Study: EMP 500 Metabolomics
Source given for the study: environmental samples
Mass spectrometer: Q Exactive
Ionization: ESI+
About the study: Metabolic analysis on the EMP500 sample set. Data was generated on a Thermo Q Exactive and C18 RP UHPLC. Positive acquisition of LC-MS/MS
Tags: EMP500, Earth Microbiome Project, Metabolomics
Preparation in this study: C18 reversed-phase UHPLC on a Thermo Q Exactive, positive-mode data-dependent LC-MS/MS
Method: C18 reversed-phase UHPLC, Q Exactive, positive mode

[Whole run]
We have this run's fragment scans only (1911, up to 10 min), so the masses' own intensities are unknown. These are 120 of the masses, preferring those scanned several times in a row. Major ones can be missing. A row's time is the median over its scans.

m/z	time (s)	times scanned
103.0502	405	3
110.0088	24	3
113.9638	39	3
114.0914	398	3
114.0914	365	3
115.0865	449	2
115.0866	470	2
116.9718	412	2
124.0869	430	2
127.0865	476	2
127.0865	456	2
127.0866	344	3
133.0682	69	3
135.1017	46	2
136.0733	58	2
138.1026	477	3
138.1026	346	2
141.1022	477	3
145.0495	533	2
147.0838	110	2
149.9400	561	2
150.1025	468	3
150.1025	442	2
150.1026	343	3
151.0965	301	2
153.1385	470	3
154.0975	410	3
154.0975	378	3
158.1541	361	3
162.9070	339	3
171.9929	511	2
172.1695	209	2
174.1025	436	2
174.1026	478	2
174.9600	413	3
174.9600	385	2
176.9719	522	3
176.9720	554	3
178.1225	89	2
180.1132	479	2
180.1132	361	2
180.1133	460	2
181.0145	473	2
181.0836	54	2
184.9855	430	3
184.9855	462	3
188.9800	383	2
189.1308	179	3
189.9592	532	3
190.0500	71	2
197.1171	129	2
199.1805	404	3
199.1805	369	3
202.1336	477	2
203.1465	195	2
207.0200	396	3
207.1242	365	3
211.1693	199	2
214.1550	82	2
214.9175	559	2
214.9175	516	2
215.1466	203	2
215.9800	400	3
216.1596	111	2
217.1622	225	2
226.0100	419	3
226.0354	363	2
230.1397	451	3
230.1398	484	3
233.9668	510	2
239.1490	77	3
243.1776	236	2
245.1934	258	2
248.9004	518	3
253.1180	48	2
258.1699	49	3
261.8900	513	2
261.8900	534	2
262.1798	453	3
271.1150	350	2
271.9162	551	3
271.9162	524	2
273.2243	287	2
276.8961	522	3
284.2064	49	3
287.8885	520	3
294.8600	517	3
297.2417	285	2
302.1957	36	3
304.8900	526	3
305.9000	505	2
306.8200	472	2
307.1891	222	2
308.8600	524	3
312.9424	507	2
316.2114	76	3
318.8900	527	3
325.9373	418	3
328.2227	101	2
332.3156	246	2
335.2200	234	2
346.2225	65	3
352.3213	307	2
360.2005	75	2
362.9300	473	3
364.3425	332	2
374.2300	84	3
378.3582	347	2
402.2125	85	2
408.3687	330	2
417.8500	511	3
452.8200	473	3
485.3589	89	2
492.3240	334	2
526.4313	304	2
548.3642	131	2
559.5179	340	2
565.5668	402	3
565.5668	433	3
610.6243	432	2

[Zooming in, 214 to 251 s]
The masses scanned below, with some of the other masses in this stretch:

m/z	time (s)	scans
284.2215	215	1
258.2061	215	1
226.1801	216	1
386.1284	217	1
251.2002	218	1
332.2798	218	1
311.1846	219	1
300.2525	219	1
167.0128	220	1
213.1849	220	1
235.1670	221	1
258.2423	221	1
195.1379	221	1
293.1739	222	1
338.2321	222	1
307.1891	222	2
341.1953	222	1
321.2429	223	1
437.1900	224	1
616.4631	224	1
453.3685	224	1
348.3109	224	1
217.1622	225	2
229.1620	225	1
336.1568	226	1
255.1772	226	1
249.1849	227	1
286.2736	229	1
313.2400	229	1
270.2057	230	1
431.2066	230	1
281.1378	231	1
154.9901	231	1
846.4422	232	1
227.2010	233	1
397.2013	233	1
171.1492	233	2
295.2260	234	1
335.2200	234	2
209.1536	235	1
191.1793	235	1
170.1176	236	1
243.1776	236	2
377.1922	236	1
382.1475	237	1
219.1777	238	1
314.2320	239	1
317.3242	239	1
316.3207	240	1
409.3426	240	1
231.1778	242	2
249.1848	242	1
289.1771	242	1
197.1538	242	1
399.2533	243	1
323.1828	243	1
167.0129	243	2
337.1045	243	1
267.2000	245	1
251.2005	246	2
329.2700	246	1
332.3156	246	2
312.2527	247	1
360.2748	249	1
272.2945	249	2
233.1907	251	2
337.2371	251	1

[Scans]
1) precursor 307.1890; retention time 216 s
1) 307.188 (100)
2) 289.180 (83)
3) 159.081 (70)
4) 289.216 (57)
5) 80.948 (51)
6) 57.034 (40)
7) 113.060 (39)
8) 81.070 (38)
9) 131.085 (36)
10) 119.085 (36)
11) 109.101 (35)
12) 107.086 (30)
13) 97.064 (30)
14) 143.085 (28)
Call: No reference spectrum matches. No formula scored well. Neutral losses: H2O to 289.180. Low-mass fragments fit 131.085 C10H11+, 119.085 C9H11+, 109.101 C8H13+, 81.070 C6H9+, 57.034 C3H5O+.

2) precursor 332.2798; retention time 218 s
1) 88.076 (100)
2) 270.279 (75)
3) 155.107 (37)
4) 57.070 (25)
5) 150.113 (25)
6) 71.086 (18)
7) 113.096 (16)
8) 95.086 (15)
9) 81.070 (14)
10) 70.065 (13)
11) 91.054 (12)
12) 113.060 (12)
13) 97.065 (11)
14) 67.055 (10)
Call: Fragments: 270.279 C17H36NO+, 88.076 C4H10NO+. Ion C18H38NO4+, likely [M+H]+ of C18H37NO4; structure open.
Possible structures for C18H37NO4 [M+H]+ (probability): N-[2-[2-(2-hydroxyethoxy)ethoxy]ethyl]dodecanamide, CCCCCCCCCCCC(=O)NCCOCCOCCO: 14%; none of these: 86%

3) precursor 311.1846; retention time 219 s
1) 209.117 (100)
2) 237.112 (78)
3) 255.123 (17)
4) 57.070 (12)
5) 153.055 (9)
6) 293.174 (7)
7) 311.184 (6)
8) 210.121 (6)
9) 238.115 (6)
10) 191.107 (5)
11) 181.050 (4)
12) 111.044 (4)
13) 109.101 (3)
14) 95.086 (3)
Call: Assigned product ions: 293.174 C17H25O4+, 255.123 C13H19O5+, 237.112 C13H17O4+, 209.117 C12H17O3+, 153.055 C8H9O3+, 57.070 C4H9+. Ion C17H27O5+, likely [M+H]+ of C17H26O5; structure open.

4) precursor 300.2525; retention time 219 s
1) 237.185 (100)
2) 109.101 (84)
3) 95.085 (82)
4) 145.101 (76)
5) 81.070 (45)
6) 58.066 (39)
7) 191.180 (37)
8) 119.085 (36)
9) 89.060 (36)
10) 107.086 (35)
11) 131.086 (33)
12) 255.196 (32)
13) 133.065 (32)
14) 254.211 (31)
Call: Assigned ions: 237.185 C15H25O2+, 109.101 C8H13+, 95.085 C7H11+. Tentative composition C17H34NO3+.

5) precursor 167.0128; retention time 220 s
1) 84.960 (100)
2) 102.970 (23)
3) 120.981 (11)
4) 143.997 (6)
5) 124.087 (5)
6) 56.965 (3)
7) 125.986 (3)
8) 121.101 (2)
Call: Likely inorganic or metal-containing ion.

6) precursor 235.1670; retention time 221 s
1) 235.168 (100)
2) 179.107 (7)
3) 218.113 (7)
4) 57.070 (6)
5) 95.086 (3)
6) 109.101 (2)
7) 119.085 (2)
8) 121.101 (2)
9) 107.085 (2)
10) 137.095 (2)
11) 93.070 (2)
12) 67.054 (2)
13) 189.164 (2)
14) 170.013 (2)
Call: Ion C13H24NaO2+, likely [M+Na]+ of C13H24O2; structure open. This ion alone may not settle the call.

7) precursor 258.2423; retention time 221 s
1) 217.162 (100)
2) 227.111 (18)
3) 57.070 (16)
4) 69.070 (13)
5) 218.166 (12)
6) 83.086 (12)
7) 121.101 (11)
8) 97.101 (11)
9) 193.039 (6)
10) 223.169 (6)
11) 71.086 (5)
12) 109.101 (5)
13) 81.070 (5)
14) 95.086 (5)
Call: Fragment formulas: 69.070 C5H9+, 57.070 C4H9+. Ion C15H32NO2+, likely [M+NH4]+ of C15H28O2; structure open.

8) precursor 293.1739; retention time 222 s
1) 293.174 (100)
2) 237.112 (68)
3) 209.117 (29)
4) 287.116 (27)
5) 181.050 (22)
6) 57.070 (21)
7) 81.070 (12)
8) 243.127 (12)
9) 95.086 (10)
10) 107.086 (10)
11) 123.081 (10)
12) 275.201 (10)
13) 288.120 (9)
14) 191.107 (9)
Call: Elutes with scan 3, and together they fit one molecule, C17H26O5, as [M+H]+ there and [M+H-H2O]+ here. So this ion is probably C17H25O4+.

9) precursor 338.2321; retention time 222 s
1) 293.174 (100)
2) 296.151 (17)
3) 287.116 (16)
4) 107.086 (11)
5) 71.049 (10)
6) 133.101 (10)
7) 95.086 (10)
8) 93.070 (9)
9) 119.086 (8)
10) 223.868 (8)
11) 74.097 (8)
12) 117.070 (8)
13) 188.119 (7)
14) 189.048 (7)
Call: Tentative composition C19H32NO4+. A better scan would help confirm this.

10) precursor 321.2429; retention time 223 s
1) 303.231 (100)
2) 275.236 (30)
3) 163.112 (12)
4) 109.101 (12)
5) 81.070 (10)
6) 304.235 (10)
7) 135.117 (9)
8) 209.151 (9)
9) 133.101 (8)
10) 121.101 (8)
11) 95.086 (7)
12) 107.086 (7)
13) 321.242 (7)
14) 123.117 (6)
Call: Fragment formulas: 303.231 C20H31O2+, 275.236 C19H31O+, 163.112 C11H15O+, 109.101 C8H13+. [M+H]+ of C20H32O3; a weak lead is 12,15-Epoxy-13,14-dimethyloctadeca-12,14,16-trienoic acid, CC=Cc1oc(CCCCCCCCCCC(=O)O)c(C)c1C or something close to it.

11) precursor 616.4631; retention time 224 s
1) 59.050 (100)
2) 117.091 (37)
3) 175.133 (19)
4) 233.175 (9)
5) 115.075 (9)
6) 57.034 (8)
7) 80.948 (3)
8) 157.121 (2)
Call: [M+NH4]+ of C30H62O11, probably PPG (10), CC(O)COC(C)COC(C)COC(C)COC(C)COC(C)COC(C)COC(C)COC(C)COC(C)CO.
Possible structures for C30H62O11 [M+NH4]+ (probability): PPG (10), CC(O)COC(C)COC(C)COC(C)COC(C)COC(C)COC(C)COC(C)COC(C)COC(C)CO: 81%; CC(O)COC(C)COC(C)COC(C)COC(C)COCC(C)OCC(C)OCC(C)OCC(C)OCC(C)O: 6%; none of these: 13%

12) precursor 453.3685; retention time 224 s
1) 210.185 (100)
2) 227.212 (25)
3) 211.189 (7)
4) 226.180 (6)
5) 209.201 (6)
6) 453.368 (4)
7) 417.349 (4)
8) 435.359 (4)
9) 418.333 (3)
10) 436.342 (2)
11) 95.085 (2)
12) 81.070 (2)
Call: Fragments: 417.349 C26H45N2O2+, 227.212 C13H27N2O+, 226.180 C13H24NO2+, 210.185 C13H24NO+, 209.201 C13H25N2+. Tentative composition C26H49N2O4+.

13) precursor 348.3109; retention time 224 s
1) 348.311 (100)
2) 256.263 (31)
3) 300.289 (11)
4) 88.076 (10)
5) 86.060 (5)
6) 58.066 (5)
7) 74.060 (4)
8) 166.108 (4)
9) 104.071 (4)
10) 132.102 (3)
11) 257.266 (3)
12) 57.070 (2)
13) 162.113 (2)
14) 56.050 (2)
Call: Assigned ions: 300.289 C18H38NO2+, 256.263 C16H34NO+, 88.076 C4H10NO+, 86.060 C4H8NO+. Ion formula C19H42NO4+; adduct and structure open.

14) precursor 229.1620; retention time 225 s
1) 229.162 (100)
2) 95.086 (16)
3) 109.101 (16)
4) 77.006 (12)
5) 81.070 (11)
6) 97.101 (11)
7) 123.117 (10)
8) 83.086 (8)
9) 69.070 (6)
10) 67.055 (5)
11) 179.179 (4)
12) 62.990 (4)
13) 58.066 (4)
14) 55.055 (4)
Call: Assigned ions: 123.117 C9H15+, 109.101 C8H13+, 97.101 C7H13+, 95.086 C7H11+, 81.070 C6H9+, 77.006 C2H5OS+. Ion C13H25OS+, likely [M+H]+ of C13H24OS; structure open.

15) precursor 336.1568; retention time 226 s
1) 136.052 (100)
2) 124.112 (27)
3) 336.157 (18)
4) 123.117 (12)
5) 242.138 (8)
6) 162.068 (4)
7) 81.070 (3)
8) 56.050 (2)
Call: Fragment formulas: 136.052 C5H11ClNO+, 124.112 C8H14N+, 123.117 C9H15+. Tentative composition C15H27ClNO5+.
Possible structures for C15H26ClNO5 [M+H]+ (probability): CC1(C)CC(OC(=O)CCC(=O)O)CC(C)(C)N1OCCCl (in silico): 15%; none of these: 85%

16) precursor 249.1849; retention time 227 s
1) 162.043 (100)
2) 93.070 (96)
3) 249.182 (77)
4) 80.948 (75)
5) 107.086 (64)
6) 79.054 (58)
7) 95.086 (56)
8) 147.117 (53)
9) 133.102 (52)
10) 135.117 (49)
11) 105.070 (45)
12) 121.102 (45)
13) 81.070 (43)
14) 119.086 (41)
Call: Assigned product ions: 107.086 C8H11+, 93.070 C7H9+, 79.054 C6H7+. Ion formula C16H25O2+; adduct and structure open.

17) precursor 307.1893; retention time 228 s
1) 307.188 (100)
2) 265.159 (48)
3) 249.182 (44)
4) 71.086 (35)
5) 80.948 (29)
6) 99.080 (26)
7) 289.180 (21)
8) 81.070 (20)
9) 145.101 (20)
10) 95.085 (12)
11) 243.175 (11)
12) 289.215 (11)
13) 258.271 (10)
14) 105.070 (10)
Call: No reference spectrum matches. No formula scored well. Neutral losses: H2O to 289.180. Low-mass fragments fit 145.101 C11H13+, 105.070 C8H9+, 95.085 C7H11+, 81.070 C6H9+, 71.086 C5H11+.

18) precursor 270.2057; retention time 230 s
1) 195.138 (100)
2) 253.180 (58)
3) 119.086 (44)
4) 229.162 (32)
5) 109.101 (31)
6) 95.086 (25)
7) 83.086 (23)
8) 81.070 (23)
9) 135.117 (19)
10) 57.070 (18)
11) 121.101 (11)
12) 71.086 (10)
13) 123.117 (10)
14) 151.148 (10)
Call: Fragments: 253.180 C15H25O3+, 195.138 C12H19O2+, 119.086 C9H11+, 109.101 C8H13+. Ion C15H28NO3+, likely [M+NH4]+ of C15H24O3; structure open.

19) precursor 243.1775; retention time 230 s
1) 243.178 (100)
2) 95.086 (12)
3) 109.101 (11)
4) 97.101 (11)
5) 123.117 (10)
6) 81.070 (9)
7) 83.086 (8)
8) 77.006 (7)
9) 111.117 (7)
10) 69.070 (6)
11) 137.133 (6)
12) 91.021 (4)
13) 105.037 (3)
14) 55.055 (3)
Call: Ion C14H27OS+, likely [M+H]+ of C14H26OS; structure open. A better scan would help confirm this.

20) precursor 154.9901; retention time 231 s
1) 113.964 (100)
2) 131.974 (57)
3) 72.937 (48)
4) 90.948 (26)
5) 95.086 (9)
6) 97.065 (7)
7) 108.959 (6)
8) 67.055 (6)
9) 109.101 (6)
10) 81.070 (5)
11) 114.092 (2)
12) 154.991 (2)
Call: Likely inorganic or metal-containing ion.

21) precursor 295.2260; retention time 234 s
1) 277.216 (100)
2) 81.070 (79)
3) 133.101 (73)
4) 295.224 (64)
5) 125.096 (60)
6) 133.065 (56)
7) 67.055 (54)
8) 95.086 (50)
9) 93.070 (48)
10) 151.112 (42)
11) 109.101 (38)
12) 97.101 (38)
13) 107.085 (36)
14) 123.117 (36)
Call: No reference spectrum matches. No formula scored well. Neutral losses: H2O to 277.216. Low-mass fragments fit 133.101 C10H13+, 95.086 C7H11+, 93.070 C7H9+, 81.070 C6H9+, 67.055 C5H7+.

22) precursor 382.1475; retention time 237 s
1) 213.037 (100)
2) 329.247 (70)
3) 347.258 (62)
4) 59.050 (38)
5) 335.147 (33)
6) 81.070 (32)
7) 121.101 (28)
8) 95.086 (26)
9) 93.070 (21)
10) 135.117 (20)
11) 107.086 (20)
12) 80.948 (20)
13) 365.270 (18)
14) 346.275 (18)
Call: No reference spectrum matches. No formula scored well. Low-mass fragments fit 121.101 C9H13+, 95.086 C7H11+, 93.070 C7H9+, 81.070 C6H9+, 59.050 C3H7O+.

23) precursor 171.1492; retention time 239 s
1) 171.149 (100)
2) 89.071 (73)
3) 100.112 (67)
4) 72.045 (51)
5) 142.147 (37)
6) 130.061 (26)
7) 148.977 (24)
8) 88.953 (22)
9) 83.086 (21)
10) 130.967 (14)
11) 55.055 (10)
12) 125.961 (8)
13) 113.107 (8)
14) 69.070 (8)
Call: Peaks explained: 113.107 C6H13N2+, 100.112 C6H14N+, 89.071 C3H9N2O+, 83.086 C6H11+, 72.045 C3H6NO+, 55.055 C4H7+. Ion C9H19N2O+, likely [M+H]+ of C9H18N2O; structure open.
Possible structures for C9H18N2O [M+H]+ (probability): 3-Cyclohexyl-1,1-dimethylurea, CN(C)C(=O)NC1CCCCC1: 32%; 1-Cyclohexyl-3-ethylurea, CCNC(=O)NC1CCCCC1: 4%; none of these: 64%

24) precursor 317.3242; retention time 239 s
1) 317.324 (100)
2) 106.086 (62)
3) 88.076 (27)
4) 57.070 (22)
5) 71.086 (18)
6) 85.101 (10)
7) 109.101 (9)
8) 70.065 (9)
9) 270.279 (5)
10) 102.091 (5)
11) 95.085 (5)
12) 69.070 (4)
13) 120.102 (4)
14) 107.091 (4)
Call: Ion formula C19H42NO2+; adduct and structure open. What was isolated is the M+1 isotope of that ion.

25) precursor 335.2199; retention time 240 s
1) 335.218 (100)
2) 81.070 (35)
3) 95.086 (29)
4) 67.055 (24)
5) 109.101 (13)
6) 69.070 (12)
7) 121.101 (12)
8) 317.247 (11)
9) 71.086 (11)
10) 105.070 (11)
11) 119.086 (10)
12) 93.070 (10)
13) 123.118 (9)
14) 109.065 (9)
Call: Assigned product ions: 95.086 C7H11+, 81.070 C6H9+, 67.055 C5H7+. Tentative composition C18H32NaO4+.

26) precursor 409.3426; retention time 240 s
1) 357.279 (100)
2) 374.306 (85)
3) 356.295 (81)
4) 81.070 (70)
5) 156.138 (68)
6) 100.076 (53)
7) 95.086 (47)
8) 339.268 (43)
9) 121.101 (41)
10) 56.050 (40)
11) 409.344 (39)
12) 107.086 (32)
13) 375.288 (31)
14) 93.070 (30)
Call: Assigned product ions: 374.306 C24H40NO2+, 356.295 C24H38NO+, 156.138 C9H18NO+, 100.076 C5H10NO+, 95.086 C7H11+, 81.070 C6H9+. Tentative composition C24H45N2O3+.

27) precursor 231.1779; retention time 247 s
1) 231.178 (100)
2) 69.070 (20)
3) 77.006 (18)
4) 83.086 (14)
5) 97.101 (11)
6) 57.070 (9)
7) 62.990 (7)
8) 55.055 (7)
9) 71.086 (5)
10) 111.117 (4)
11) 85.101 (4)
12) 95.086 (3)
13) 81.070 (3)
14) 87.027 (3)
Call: Assigned product ions: 97.101 C7H13+, 83.086 C6H11+, 77.006 C2H5OS+, 69.070 C5H9+, 62.990 CH3OS+, 57.070 C4H9+. Ion C13H27OS+, likely [M+H]+ of C13H26OS; structure open.
Possible structures for C13H26OS [M+H]+ (probability): 1-sulfinyltridecane, CCCCCCCCCCCCC=S=O: 11%; none of these: 89%

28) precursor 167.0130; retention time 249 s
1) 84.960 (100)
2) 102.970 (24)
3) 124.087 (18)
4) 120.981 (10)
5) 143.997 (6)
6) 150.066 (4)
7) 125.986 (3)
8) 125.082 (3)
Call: Likely inorganic or metal-containing ion.

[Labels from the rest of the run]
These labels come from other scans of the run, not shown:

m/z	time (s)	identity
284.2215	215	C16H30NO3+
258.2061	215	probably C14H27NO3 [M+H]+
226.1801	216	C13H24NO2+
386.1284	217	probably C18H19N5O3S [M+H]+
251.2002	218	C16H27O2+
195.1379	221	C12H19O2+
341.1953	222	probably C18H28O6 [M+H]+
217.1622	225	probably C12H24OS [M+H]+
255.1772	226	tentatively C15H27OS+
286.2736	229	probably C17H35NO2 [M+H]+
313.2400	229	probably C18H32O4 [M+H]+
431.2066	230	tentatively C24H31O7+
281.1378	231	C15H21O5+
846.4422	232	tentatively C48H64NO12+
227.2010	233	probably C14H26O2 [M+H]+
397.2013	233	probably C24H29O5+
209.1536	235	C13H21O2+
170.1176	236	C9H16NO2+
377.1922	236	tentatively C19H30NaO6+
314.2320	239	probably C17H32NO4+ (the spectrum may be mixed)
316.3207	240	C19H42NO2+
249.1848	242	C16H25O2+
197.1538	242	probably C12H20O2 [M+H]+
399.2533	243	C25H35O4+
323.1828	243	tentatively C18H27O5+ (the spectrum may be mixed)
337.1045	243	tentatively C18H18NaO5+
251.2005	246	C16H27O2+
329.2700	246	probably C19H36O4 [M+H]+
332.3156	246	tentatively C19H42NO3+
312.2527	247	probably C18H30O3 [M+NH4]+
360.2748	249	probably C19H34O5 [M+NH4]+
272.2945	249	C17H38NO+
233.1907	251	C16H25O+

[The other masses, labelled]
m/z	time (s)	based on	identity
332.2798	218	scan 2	probably C18H37NO4 [M+H]+
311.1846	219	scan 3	probably C17H26O5 [M+H]+
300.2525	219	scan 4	tentatively C17H34NO3+
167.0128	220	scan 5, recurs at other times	probably an inorganic or metal-containing ion (perhaps background, or a peak's tail)
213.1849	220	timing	probably [M+H]+ of the molecule that gives 235.1670 (C13H24O2)
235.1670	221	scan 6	probably C13H24O2 [M+Na]+
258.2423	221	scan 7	probably C15H28O2 [M+NH4]+
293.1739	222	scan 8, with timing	probably [M+H-H2O]+ of the molecule that gives 311.1846 (C17H26O5)
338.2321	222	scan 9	tentatively C19H32NO4+
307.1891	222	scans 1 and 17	unlabelled
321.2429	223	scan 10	tentatively 12,15-Epoxy-13,14-dimethyloctadeca-12,14,16-trienoic acid or an isomer, C20H32O3 [M+H]+
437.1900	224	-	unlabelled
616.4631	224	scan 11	likely PPG (10), C30H62O11 [M+NH4]+, usually a lab contaminant
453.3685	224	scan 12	tentatively C26H49N2O4+
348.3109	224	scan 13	C19H42NO4+
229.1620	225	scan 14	probably C13H24OS [M+H]+
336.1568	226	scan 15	tentatively C15H27ClNO5+
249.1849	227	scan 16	C16H25O2+
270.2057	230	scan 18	probably C15H24O3 [M+NH4]+
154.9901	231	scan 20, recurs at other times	probably an inorganic or metal-containing ion (perhaps background, or a peak's tail)
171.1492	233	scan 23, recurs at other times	probably C9H18N2O [M+H]+ (perhaps background, or a peak's tail)
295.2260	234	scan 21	unlabelled
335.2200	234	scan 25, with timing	probably [M+Na]+ of the molecule that gives 313.2400 (C18H32O4)
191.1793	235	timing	probably [M+H-2H2O]+ of the molecule that gives 227.2010 (C14H26O2)
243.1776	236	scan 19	probably C14H26OS [M+H]+
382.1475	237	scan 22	unlabelled
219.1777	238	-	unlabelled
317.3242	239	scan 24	perhaps an isotope peak of C19H42NO2+
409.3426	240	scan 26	tentatively C24H45N2O3+
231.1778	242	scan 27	probably C13H26OS [M+H]+
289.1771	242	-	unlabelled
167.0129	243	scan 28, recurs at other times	probably an inorganic or metal-containing ion (perhaps background, or a peak's tail)
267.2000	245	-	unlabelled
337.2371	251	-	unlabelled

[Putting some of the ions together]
- At 219 s, 2 masses probably come from one molecule, C17H26O5: 311.1846 [M+H]+ and 293.1739 [M+H-H2O]+.
- At 221 s, 2 masses probably come from one molecule, C13H24O2: 235.1670 [M+Na]+ and 213.1849 [M+H]+.
- At 229 s, 2 masses probably come from one molecule, C18H32O4: 313.2400 [M+H]+ and 335.2200 [M+Na]+.
- At 233 s, 2 masses probably come from one molecule, C14H26O2: 227.2010 [M+H]+ and 191.1793 [M+H-2H2O]+.